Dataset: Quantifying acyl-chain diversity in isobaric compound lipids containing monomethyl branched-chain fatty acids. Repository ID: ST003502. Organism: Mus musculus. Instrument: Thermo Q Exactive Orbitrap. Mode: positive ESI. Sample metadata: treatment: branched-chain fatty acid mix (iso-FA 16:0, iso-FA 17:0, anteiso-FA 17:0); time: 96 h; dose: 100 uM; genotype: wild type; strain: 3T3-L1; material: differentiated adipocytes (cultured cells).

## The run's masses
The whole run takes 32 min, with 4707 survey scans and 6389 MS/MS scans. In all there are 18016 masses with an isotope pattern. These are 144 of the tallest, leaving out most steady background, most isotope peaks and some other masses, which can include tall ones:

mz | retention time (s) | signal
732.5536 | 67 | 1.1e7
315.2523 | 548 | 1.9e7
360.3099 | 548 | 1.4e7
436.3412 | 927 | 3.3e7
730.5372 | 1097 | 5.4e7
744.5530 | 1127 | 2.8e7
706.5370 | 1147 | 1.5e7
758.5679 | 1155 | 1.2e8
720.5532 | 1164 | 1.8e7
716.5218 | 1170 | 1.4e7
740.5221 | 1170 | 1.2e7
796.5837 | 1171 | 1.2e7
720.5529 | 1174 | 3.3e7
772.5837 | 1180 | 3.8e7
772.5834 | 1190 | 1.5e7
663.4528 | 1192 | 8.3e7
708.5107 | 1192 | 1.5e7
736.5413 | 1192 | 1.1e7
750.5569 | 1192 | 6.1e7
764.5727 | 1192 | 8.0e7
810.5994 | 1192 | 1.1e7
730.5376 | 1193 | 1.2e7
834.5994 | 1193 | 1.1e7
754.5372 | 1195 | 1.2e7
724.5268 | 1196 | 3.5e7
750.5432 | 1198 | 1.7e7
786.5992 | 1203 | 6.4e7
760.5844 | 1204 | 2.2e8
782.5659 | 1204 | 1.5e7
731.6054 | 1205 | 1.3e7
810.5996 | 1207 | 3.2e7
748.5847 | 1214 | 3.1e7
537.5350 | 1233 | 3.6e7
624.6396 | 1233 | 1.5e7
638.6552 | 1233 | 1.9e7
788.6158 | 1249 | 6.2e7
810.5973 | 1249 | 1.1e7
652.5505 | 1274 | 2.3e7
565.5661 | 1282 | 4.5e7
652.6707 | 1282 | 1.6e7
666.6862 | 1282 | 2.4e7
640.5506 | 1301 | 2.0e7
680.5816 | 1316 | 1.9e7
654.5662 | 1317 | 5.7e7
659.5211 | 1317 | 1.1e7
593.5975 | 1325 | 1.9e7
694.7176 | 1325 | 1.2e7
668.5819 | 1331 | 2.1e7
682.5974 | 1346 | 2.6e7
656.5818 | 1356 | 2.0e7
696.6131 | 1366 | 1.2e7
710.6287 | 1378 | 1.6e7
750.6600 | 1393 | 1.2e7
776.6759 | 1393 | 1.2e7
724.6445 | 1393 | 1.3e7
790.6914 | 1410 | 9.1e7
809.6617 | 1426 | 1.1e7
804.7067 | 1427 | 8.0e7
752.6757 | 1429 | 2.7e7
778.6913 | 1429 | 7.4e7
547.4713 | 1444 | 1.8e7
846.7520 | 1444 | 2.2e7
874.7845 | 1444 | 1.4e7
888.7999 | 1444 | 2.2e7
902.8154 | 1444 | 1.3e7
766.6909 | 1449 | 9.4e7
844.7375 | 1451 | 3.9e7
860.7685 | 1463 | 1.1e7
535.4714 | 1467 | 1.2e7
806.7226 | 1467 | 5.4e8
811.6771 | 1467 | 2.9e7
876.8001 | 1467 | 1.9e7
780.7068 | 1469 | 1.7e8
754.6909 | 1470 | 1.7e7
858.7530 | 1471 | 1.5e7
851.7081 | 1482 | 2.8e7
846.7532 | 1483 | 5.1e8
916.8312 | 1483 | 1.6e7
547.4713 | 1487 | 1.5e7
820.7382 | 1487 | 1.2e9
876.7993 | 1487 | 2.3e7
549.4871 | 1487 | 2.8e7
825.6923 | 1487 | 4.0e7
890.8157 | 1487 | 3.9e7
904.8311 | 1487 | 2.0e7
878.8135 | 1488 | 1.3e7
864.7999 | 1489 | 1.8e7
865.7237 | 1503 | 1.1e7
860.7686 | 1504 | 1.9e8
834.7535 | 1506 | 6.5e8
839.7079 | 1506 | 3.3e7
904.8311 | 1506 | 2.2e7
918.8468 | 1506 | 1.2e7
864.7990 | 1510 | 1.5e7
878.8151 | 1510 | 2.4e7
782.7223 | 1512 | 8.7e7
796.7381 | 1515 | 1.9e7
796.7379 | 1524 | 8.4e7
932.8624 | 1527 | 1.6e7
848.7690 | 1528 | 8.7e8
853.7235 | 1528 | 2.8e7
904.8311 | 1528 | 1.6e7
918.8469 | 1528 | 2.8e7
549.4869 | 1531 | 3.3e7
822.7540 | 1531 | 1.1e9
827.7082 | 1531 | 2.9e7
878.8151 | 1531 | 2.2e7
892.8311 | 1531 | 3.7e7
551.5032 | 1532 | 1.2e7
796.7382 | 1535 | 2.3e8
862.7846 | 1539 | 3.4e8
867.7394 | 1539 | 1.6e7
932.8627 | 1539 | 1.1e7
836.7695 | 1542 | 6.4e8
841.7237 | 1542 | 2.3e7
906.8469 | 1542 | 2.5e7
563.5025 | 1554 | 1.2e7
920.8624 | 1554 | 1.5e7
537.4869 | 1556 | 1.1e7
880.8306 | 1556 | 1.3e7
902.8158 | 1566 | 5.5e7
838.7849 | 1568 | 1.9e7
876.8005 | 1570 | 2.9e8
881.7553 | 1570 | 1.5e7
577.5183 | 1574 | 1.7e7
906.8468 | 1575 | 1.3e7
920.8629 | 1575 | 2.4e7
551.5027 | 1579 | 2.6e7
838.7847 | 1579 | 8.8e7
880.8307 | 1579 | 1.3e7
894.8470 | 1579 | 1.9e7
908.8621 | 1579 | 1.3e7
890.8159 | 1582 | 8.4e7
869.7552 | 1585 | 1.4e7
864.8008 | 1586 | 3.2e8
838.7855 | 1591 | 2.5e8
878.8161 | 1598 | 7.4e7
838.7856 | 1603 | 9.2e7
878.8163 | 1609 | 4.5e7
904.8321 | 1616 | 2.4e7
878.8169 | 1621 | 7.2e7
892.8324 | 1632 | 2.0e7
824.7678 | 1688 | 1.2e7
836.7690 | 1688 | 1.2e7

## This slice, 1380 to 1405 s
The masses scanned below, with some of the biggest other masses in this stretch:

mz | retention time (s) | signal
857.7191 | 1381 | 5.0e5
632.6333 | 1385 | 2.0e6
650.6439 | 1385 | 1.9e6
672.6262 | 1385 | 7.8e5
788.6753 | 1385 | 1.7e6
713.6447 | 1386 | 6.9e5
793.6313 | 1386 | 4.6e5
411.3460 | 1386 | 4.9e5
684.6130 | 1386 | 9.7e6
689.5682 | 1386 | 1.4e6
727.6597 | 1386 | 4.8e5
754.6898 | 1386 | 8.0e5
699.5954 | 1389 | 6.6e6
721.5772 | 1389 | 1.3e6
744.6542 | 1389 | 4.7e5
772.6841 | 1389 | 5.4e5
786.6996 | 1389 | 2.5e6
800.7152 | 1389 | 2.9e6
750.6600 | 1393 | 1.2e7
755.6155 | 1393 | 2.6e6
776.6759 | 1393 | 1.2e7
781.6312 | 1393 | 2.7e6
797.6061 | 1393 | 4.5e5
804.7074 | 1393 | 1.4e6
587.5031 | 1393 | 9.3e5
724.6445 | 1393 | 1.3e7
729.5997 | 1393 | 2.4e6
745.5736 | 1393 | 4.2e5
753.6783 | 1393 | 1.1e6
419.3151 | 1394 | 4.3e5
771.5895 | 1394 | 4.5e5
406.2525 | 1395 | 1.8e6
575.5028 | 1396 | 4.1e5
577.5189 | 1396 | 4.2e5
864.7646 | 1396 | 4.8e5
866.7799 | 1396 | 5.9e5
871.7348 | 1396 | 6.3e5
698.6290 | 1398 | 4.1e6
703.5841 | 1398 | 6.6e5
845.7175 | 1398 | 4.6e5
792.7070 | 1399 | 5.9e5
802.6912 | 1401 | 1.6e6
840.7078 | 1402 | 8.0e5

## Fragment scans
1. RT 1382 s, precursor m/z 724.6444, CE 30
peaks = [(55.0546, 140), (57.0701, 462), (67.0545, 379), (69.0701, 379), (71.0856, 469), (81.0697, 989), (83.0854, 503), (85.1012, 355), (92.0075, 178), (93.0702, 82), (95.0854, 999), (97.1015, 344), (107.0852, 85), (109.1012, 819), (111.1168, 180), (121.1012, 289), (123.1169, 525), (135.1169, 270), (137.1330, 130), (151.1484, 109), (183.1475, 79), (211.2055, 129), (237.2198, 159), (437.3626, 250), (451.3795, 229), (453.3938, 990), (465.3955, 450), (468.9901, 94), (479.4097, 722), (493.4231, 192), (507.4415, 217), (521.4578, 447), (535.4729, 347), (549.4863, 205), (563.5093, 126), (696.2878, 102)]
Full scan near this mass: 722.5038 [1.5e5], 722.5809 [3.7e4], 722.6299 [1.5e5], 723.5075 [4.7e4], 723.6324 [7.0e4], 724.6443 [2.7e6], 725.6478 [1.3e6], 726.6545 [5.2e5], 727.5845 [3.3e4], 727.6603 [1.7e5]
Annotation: Level 3: TG 41:1 | C44H82O6 | [M+NH4]+.
Assigned peaks: 55.0546 = C4H7+; 57.0701 = C4H9+; 67.0545 = C5H7+; 69.0701 = C5H9+; 71.0856 = C5H11+; 81.0697 = C6H9+; 83.0854 = C6H11+; 85.1012 = C6H13+; 93.0702 = C7H9+; 95.0854 = C7H11+; 97.1015 = C7H13+; 107.0852 = C8H11+; 109.1012 = C8H13+; 111.1168 = C8H15+; 121.1012 = C9H13+; 123.1169 = C9H15+; 135.1169 = C10H15+; 137.1330 = C10H17+; 151.1484 = C11H19+; 211.2055 = C14H27O+; 237.2198 = C16H29O+; 437.3626 = C27H49O4+; 453.3938 = C28H53O4+; 479.4097 = C30H55O4+; 493.4231 = C31H57O4+; 549.4863 = C35H65O4+

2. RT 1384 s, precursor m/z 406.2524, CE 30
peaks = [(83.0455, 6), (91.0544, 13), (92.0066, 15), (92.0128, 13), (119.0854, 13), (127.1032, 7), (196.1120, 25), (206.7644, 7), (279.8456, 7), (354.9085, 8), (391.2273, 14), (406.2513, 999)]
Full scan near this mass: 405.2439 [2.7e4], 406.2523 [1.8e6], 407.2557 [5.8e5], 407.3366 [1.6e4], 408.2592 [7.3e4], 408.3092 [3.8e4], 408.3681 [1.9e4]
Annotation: Tentatively diAMS, CC(C)(c1ccccc1)c1ccc(Nc2ccc(C(C)(C)c3ccccc3)cc2)cc1 (C30H31N, [M+H]+).

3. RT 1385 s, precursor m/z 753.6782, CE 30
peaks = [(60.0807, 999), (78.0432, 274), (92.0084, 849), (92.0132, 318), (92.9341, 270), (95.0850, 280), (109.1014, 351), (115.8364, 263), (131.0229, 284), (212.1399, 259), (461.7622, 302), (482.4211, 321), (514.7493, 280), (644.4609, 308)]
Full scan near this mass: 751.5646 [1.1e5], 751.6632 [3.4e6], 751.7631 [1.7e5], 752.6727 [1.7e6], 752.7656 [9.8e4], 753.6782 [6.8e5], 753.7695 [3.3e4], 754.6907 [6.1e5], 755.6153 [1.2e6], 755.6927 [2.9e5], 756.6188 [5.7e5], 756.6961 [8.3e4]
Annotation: Best ion formula, uncertain: C46H90NO6+. What was isolated is the M+1 isotope of that ion.

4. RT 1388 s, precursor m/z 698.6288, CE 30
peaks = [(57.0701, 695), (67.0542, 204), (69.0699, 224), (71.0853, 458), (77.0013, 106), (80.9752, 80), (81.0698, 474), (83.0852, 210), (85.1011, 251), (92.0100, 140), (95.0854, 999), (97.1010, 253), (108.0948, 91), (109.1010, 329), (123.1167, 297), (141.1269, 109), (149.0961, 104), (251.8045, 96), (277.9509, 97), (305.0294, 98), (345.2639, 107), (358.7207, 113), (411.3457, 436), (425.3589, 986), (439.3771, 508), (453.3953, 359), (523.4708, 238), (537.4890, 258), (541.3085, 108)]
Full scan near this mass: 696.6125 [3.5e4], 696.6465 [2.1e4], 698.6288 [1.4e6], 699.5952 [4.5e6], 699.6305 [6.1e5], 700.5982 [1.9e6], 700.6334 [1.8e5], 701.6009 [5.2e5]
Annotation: triacylglycerol; TG 39:0; C42H80O6; [M+NH4]+.
Assigned peaks: 57.0701 = C4H9+; 67.0542 = C5H7+; 69.0699 = C5H9+; 71.0853 = C5H11+; 81.0698 = C6H9+; 83.0852 = C6H11+; 85.1011 = C6H13+; 95.0854 = C7H11+; 97.1010 = C7H13+; 109.1010 = C8H13+; 123.1167 = C9H15+; 141.1269 = C9H17O+; 149.0961 = C10H13O+; 411.3457 = C25H47O4+; 439.3771 = C27H51O4+; 523.4708 = C33H63O4+

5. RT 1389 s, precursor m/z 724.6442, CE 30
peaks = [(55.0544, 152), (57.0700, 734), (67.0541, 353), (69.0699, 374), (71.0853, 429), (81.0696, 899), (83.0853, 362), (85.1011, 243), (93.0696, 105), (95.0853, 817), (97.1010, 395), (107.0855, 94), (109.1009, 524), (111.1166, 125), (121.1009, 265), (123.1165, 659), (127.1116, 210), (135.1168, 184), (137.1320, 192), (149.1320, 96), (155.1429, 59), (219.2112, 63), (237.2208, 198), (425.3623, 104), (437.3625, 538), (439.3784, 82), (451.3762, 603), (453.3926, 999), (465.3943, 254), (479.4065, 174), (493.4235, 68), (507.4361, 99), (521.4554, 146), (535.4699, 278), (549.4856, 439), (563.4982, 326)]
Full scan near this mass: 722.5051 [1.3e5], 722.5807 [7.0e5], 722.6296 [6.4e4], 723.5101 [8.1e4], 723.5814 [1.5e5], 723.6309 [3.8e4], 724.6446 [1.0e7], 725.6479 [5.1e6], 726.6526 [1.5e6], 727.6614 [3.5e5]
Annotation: Level 3: TG 41:1 | C44H82O6 | [M+NH4]+.
Assigned peaks: 55.0544 = C4H7+; 57.0700 = C4H9+; 67.0541 = C5H7+; 69.0699 = C5H9+; 71.0853 = C5H11+; 81.0696 = C6H9+; 83.0853 = C6H11+; 85.1011 = C6H13+; 93.0696 = C7H9+; 95.0853 = C7H11+; 97.1010 = C7H13+; 107.0855 = C8H11+; 109.1009 = C8H13+; 111.1166 = C8H15+; 121.1009 = C9H13+; 123.1165 = C9H15+; 127.1116 = C8H15O+; 135.1168 = C10H15+; 137.1320 = C10H17+; 149.1320 = C11H17+; 155.1429 = C10H19O+; 219.2112 = C16H27+; 237.2208 = C16H29O+; 425.3623 = C26H49O4+; 437.3625 = C27H49O4+; 439.3784 = C27H51O4+; 451.3762 = C28H51O4+; 453.3926 = C28H53O4+; 465.3943 = C29H53O4+; 493.4235 = C31H57O4+; 521.4554 = C33H61O4+; 535.4699 = C34H63O4+; 549.4856 = C35H65O4+

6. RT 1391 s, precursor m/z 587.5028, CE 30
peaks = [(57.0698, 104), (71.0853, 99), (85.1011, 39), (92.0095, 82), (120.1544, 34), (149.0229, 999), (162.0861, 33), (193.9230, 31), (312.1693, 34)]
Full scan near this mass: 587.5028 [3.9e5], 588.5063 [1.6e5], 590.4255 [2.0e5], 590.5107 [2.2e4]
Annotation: The ion is C38H67O4+. Estimated probability 0.99.
Assigned peaks: 57.0698 = C4H9+; 71.0853 = C5H11+; 149.0229 = C8H5O3+

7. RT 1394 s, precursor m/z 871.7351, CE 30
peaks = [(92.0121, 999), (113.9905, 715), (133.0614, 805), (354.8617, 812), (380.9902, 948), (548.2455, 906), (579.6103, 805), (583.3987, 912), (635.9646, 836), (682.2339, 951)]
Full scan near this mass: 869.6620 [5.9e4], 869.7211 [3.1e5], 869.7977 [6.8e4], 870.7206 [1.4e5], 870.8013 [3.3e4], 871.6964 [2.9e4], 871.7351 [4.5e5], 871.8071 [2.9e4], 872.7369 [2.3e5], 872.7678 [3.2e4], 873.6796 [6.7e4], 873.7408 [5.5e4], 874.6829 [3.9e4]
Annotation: The ion is C53H100NaO7+. This ion alone may not settle the call. Some main peaks are unassigned, so the spectrum may be mixed.

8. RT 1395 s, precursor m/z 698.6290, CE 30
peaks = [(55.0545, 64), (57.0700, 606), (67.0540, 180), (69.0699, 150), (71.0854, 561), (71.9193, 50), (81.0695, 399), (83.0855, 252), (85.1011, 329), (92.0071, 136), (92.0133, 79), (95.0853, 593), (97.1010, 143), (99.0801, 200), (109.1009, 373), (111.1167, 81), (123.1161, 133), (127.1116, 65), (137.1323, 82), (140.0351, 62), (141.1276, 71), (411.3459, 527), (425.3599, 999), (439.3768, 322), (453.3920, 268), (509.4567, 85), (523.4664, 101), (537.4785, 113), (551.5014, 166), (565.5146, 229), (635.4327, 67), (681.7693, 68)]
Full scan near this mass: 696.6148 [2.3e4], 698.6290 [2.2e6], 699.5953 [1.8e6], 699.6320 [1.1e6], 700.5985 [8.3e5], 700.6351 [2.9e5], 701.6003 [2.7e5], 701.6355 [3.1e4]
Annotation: [M+NH4]+ of TG 39:0, C42H80O6 (rule-based lipid annotation).
Assigned peaks: 55.0545 = C4H7+; 57.0700 = C4H9+; 67.0540 = C5H7+; 69.0699 = C5H9+; 71.0854 = C5H11+; 81.0695 = C6H9+; 83.0855 = C6H11+; 85.1011 = C6H13+; 95.0853 = C7H11+; 97.1010 = C7H13+; 99.0801 = C6H11O+; 109.1009 = C8H13+; 111.1167 = C8H15+; 123.1161 = C9H15+; 127.1116 = C8H15O+; 137.1323 = C10H17+; 141.1276 = C9H17O+; 411.3459 = C25H47O4+; 439.3768 = C27H51O4+; 453.3920 = C28H53O4+; 509.4567 = C32H61O4+; 551.5014 = C35H67O4+

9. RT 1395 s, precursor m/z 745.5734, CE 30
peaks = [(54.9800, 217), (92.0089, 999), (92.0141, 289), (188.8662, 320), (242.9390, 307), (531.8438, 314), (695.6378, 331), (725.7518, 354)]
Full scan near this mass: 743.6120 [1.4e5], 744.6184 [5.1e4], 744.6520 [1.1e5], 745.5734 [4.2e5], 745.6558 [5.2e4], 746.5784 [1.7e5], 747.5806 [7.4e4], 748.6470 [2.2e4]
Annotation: This mass peaks at the same time as that of scan 1, and together they fit one molecule, C44H82O6, as [M+NH4]+ there and [M+K]+ here. The ion is then C44H82KO6+.

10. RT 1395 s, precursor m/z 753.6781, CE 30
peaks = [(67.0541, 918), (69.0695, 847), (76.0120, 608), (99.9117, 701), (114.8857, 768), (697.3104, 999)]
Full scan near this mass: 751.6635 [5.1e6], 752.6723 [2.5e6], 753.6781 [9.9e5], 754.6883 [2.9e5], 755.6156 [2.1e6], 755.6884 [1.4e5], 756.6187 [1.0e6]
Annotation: Best ion formula, uncertain: C46H90NO6+. What was isolated is the M+1 isotope of that ion.

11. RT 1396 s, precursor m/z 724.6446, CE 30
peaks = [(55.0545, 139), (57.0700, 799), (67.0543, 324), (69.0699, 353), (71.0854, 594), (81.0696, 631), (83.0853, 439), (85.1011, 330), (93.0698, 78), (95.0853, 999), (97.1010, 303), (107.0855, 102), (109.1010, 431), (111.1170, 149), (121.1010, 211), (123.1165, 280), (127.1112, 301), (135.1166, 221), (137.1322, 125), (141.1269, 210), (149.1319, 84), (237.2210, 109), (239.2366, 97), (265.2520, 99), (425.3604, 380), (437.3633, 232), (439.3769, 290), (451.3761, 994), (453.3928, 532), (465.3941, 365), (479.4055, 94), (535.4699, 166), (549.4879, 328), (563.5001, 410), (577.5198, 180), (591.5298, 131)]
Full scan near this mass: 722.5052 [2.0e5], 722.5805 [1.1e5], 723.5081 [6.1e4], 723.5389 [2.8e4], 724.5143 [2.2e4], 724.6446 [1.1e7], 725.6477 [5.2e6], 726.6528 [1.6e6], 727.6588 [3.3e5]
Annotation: Lipid: TG 41:1 (C44H82O6, [M+NH4]+).
Assigned peaks: 55.0545 = C4H7+; 57.0700 = C4H9+; 67.0543 = C5H7+; 69.0699 = C5H9+; 71.0854 = C5H11+; 81.0696 = C6H9+; 83.0853 = C6H11+; 85.1011 = C6H13+; 93.0698 = C7H9+; 95.0853 = C7H11+; 97.1010 = C7H13+; 107.0855 = C8H11+; 109.1010 = C8H13+; 111.1170 = C8H15+; 121.1010 = C9H13+; 123.1165 = C9H15+; 127.1112 = C8H15O+; 135.1166 = C10H15+; 137.1322 = C10H17+; 141.1269 = C9H17O+; 149.1319 = C11H17+; 237.2210 = C16H29O+; 239.2366 = C16H31O+; 265.2520 = C18H33O+; 425.3604 = C26H49O4+; 439.3769 = C27H51O4+; 451.3761 = C28H51O4+; 453.3928 = C28H53O4+; 465.3941 = C29H53O4+; 535.4699 = C34H63O4+; 549.4879 = C35H65O4+

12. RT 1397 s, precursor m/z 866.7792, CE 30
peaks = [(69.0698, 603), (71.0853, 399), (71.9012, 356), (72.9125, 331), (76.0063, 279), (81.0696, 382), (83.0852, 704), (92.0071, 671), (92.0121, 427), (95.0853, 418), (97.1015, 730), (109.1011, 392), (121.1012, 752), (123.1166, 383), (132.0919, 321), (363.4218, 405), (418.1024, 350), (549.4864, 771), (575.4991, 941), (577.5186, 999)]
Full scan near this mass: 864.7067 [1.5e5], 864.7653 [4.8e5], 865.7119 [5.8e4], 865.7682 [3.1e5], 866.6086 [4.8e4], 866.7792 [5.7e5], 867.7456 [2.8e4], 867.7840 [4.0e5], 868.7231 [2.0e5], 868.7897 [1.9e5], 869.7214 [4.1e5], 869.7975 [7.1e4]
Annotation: The ion is C53H104NO7+. Estimated probability 0.97. Class: Glycerolipids. This scan alone may not settle the call.
Assigned peaks: 69.0698 = C5H9+; 71.0853 = C5H11+; 81.0696 = C6H9+; 83.0852 = C6H11+; 95.0853 = C7H11+; 97.1015 = C7H13+; 109.1011 = C8H13+; 121.1012 = C9H13+; 123.1166 = C9H15+; 549.4864 = C35H65O4+; 577.5186 = C37H69O4+

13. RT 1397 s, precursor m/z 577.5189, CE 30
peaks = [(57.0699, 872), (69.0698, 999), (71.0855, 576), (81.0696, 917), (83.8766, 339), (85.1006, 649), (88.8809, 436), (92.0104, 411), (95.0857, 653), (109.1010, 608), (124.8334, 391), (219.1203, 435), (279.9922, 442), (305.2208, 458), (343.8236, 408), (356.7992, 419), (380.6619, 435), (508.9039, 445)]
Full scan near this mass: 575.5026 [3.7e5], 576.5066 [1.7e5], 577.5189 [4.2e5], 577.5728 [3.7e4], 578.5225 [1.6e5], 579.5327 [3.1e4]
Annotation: Best ion formula, uncertain: C37H69O4+.
Assigned peaks: 57.0699 = C4H9+; 69.0698 = C5H9+; 71.0855 = C5H11+; 81.0696 = C6H9+; 85.1006 = C6H13+; 95.0857 = C7H11+; 109.1010 = C8H13+

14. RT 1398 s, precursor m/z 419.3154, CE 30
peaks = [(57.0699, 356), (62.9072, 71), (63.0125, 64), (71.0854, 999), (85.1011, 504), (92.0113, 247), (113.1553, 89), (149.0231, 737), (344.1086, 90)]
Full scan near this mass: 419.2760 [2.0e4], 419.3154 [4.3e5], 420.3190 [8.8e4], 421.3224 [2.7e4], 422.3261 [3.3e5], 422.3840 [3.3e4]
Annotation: Likely formula C26H42O4 ([M+H]+, ion C26H43O4+). Estimated probability 0.96. Class: Benzene and substituted derivatives.
Assigned peaks: 57.0699 = C4H9+; 71.0854 = C5H11+; 85.1011 = C6H13+; 149.0231 = C8H5O3+

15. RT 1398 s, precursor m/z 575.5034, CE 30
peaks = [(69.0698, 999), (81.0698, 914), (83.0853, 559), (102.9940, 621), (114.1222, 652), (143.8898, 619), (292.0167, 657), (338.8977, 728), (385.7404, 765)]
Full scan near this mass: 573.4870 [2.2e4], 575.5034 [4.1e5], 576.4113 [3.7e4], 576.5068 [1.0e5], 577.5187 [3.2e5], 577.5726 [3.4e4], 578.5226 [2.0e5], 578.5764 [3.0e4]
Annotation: The ion is C37H67O4+. This scan alone may not settle the call. Some main peaks are unassigned, so the spectrum may be mixed.

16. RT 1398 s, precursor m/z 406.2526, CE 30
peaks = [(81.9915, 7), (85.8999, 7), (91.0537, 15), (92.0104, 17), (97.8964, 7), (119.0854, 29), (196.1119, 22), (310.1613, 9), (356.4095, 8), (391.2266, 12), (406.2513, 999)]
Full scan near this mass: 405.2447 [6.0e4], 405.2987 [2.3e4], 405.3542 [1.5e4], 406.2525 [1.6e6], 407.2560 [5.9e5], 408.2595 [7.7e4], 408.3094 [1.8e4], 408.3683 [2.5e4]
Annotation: Tentatively diAMS, CC(C)(c1ccccc1)c1ccc(Nc2ccc(C(C)(C)c3ccccc3)cc2)cc1 (C30H31N, [M+H]+). This scan alone may not settle the call. Estimated probability 0.61.
Possible structures for C30H31N [M+H]+ (probability): 61% diAMS, CC(C)(c1ccccc1)c1ccc(Nc2ccc(C(C)(C)c3ccccc3)cc2)cc1; 39% other
Assigned peaks: 91.0537 = C7H7+; 119.0854 = C9H11+; 196.1119 = C14H14N+; 406.2513 = precursor

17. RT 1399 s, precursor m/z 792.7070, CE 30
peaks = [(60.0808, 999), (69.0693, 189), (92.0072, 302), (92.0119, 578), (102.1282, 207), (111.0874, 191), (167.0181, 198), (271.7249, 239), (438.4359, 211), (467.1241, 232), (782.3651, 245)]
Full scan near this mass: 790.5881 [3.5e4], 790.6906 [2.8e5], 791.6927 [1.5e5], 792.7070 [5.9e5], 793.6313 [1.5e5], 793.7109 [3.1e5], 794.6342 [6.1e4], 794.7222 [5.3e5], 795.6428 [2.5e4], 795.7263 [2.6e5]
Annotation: Best ion formula, uncertain: C49H94NO6+. Estimated probability 0.87.
Assigned peaks: 69.0693 = C5H9+

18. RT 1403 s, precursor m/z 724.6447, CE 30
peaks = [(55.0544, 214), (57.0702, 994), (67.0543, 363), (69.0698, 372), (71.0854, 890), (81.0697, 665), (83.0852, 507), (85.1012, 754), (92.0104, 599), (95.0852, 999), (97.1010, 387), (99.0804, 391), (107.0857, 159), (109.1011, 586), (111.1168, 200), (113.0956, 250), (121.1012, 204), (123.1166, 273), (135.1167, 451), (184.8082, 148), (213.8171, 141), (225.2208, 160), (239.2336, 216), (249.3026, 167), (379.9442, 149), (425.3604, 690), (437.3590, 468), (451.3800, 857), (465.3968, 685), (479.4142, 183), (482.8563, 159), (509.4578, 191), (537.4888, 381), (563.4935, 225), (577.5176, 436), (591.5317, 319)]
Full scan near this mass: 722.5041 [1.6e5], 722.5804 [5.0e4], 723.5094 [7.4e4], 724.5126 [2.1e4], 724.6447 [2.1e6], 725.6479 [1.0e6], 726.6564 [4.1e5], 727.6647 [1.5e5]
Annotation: Lipid: TG 41:1 (C44H82O6, [M+NH4]+).
Assigned peaks: 55.0544 = C4H7+; 57.0702 = C4H9+; 67.0543 = C5H7+; 69.0698 = C5H9+; 71.0854 = C5H11+; 81.0697 = C6H9+; 83.0852 = C6H11+; 85.1012 = C6H13+; 95.0852 = C7H11+; 97.1010 = C7H13+; 99.0804 = C6H11O+; 107.0857 = C8H11+; 109.1011 = C8H13+; 111.1168 = C8H15+; 113.0956 = C7H13O+; 121.1012 = C9H13+; 123.1166 = C9H15+; 135.1167 = C10H15+; 225.2208 = C15H29O+; 425.3604 = C26H49O4+; 577.5176 = C37H69O4+; 591.5317 = C38H71O4+

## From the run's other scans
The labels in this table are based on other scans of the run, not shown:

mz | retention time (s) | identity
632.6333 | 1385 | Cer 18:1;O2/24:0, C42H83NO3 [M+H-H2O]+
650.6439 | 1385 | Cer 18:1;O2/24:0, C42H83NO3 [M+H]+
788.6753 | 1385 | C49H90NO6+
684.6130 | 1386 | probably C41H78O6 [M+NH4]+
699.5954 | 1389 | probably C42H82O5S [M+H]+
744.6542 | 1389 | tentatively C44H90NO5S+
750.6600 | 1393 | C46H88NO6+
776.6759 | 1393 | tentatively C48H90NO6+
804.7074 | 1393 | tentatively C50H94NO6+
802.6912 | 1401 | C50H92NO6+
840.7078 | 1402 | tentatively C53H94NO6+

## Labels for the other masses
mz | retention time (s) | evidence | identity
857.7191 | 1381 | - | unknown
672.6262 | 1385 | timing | probably [M+Na]+ of the molecule that gives 650.6439 (Cer 18:1;O2/24:0)
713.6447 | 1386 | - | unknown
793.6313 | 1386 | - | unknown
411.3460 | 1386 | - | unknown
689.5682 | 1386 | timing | probably [M+Na]+ of the molecule that gives 684.6130 (C41H78O6)
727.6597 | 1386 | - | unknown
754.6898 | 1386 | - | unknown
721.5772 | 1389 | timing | probably [M+Na]+ of the molecule that gives 699.5954 (C42H82O5S)
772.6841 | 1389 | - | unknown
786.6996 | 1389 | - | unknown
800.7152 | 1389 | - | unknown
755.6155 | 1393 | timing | probably [M+Na]+ of the molecule that gives 750.6600 (C46H84O6)
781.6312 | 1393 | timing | probably [M+Na]+ of the molecule that gives 776.6759 (tentatively C48H86O6)
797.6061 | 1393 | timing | probably [M+K]+ of the molecule that gives 776.6759 (tentatively C48H86O6)
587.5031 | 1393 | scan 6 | C38H67O4+
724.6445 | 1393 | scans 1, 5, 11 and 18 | TG 41:1, C44H82O6 [M+NH4]+
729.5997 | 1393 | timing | probably [M+Na]+ of the molecule that gives 724.6445 (TG 41:1)
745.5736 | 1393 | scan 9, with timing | probably [M+K]+ of the molecule that gives 724.6445 (TG 41:1)
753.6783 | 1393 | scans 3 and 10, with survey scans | probably an isotope peak of 750.6600
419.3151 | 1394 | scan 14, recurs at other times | probably C26H42O4 [M+H]+ (perhaps background, or a peak's tail)
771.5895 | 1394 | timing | probably [M+K]+ of the molecule that gives 750.6600 (C46H84O6)
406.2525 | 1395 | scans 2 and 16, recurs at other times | tentatively diAMS, C30H31N [M+H]+, usually a lab contaminant (perhaps background, or a peak's tail)
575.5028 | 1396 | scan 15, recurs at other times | probably C37H67O4+ (the spectrum may be mixed) (perhaps background, or a peak's tail)
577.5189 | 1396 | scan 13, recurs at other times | tentatively C37H69O4+ (perhaps background, or a peak's tail)
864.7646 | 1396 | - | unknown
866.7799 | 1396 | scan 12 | probably C53H104NO7+
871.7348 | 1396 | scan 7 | probably C53H100NaO7+ (the spectrum may be mixed)
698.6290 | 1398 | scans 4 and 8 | TG 39:0, C42H80O6 [M+NH4]+
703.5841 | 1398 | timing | probably [M+Na]+ of the molecule that gives 698.6290 (TG 39:0)
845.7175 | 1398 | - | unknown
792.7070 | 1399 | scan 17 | tentatively C49H94NO6+

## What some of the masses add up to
- At 1385 s, 2 masses probably come from one molecule, Cer 18:1;O2/24:0 (C42H83NO3): 650.6439 [M+H]+ and 672.6262 [M+Na]+.
- At 1386 s, 2 masses probably come from one molecule, C41H78O6: 684.6130 [M+NH4]+ and 689.5682 [M+Na]+.
- At 1389 s, 2 masses probably come from one molecule, C42H82O5S: 699.5954 [M+H]+ and 721.5772 [M+Na]+.
- At 1393 s, 3 masses probably come from one molecule, C46H84O6: 750.6600 [M+NH4]+, 755.6155 [M+Na]+ and 771.5895 [M+K]+.
- At 1393 s, 3 masses probably come from one molecule, C48H86O6: 776.6759 [M+NH4]+, 781.6312 [M+Na]+ and 797.6061 [M+K]+.
- At 1393 s, 3 masses probably come from one molecule, TG 41:1 (C44H82O6): 724.6445 [M+NH4]+, 729.5997 [M+Na]+ and 745.5736 [M+K]+.
- At 1398 s, 2 masses probably come from one molecule, TG 39:0 (C42H80O6): 698.6290 [M+NH4]+ and 703.5841 [M+Na]+.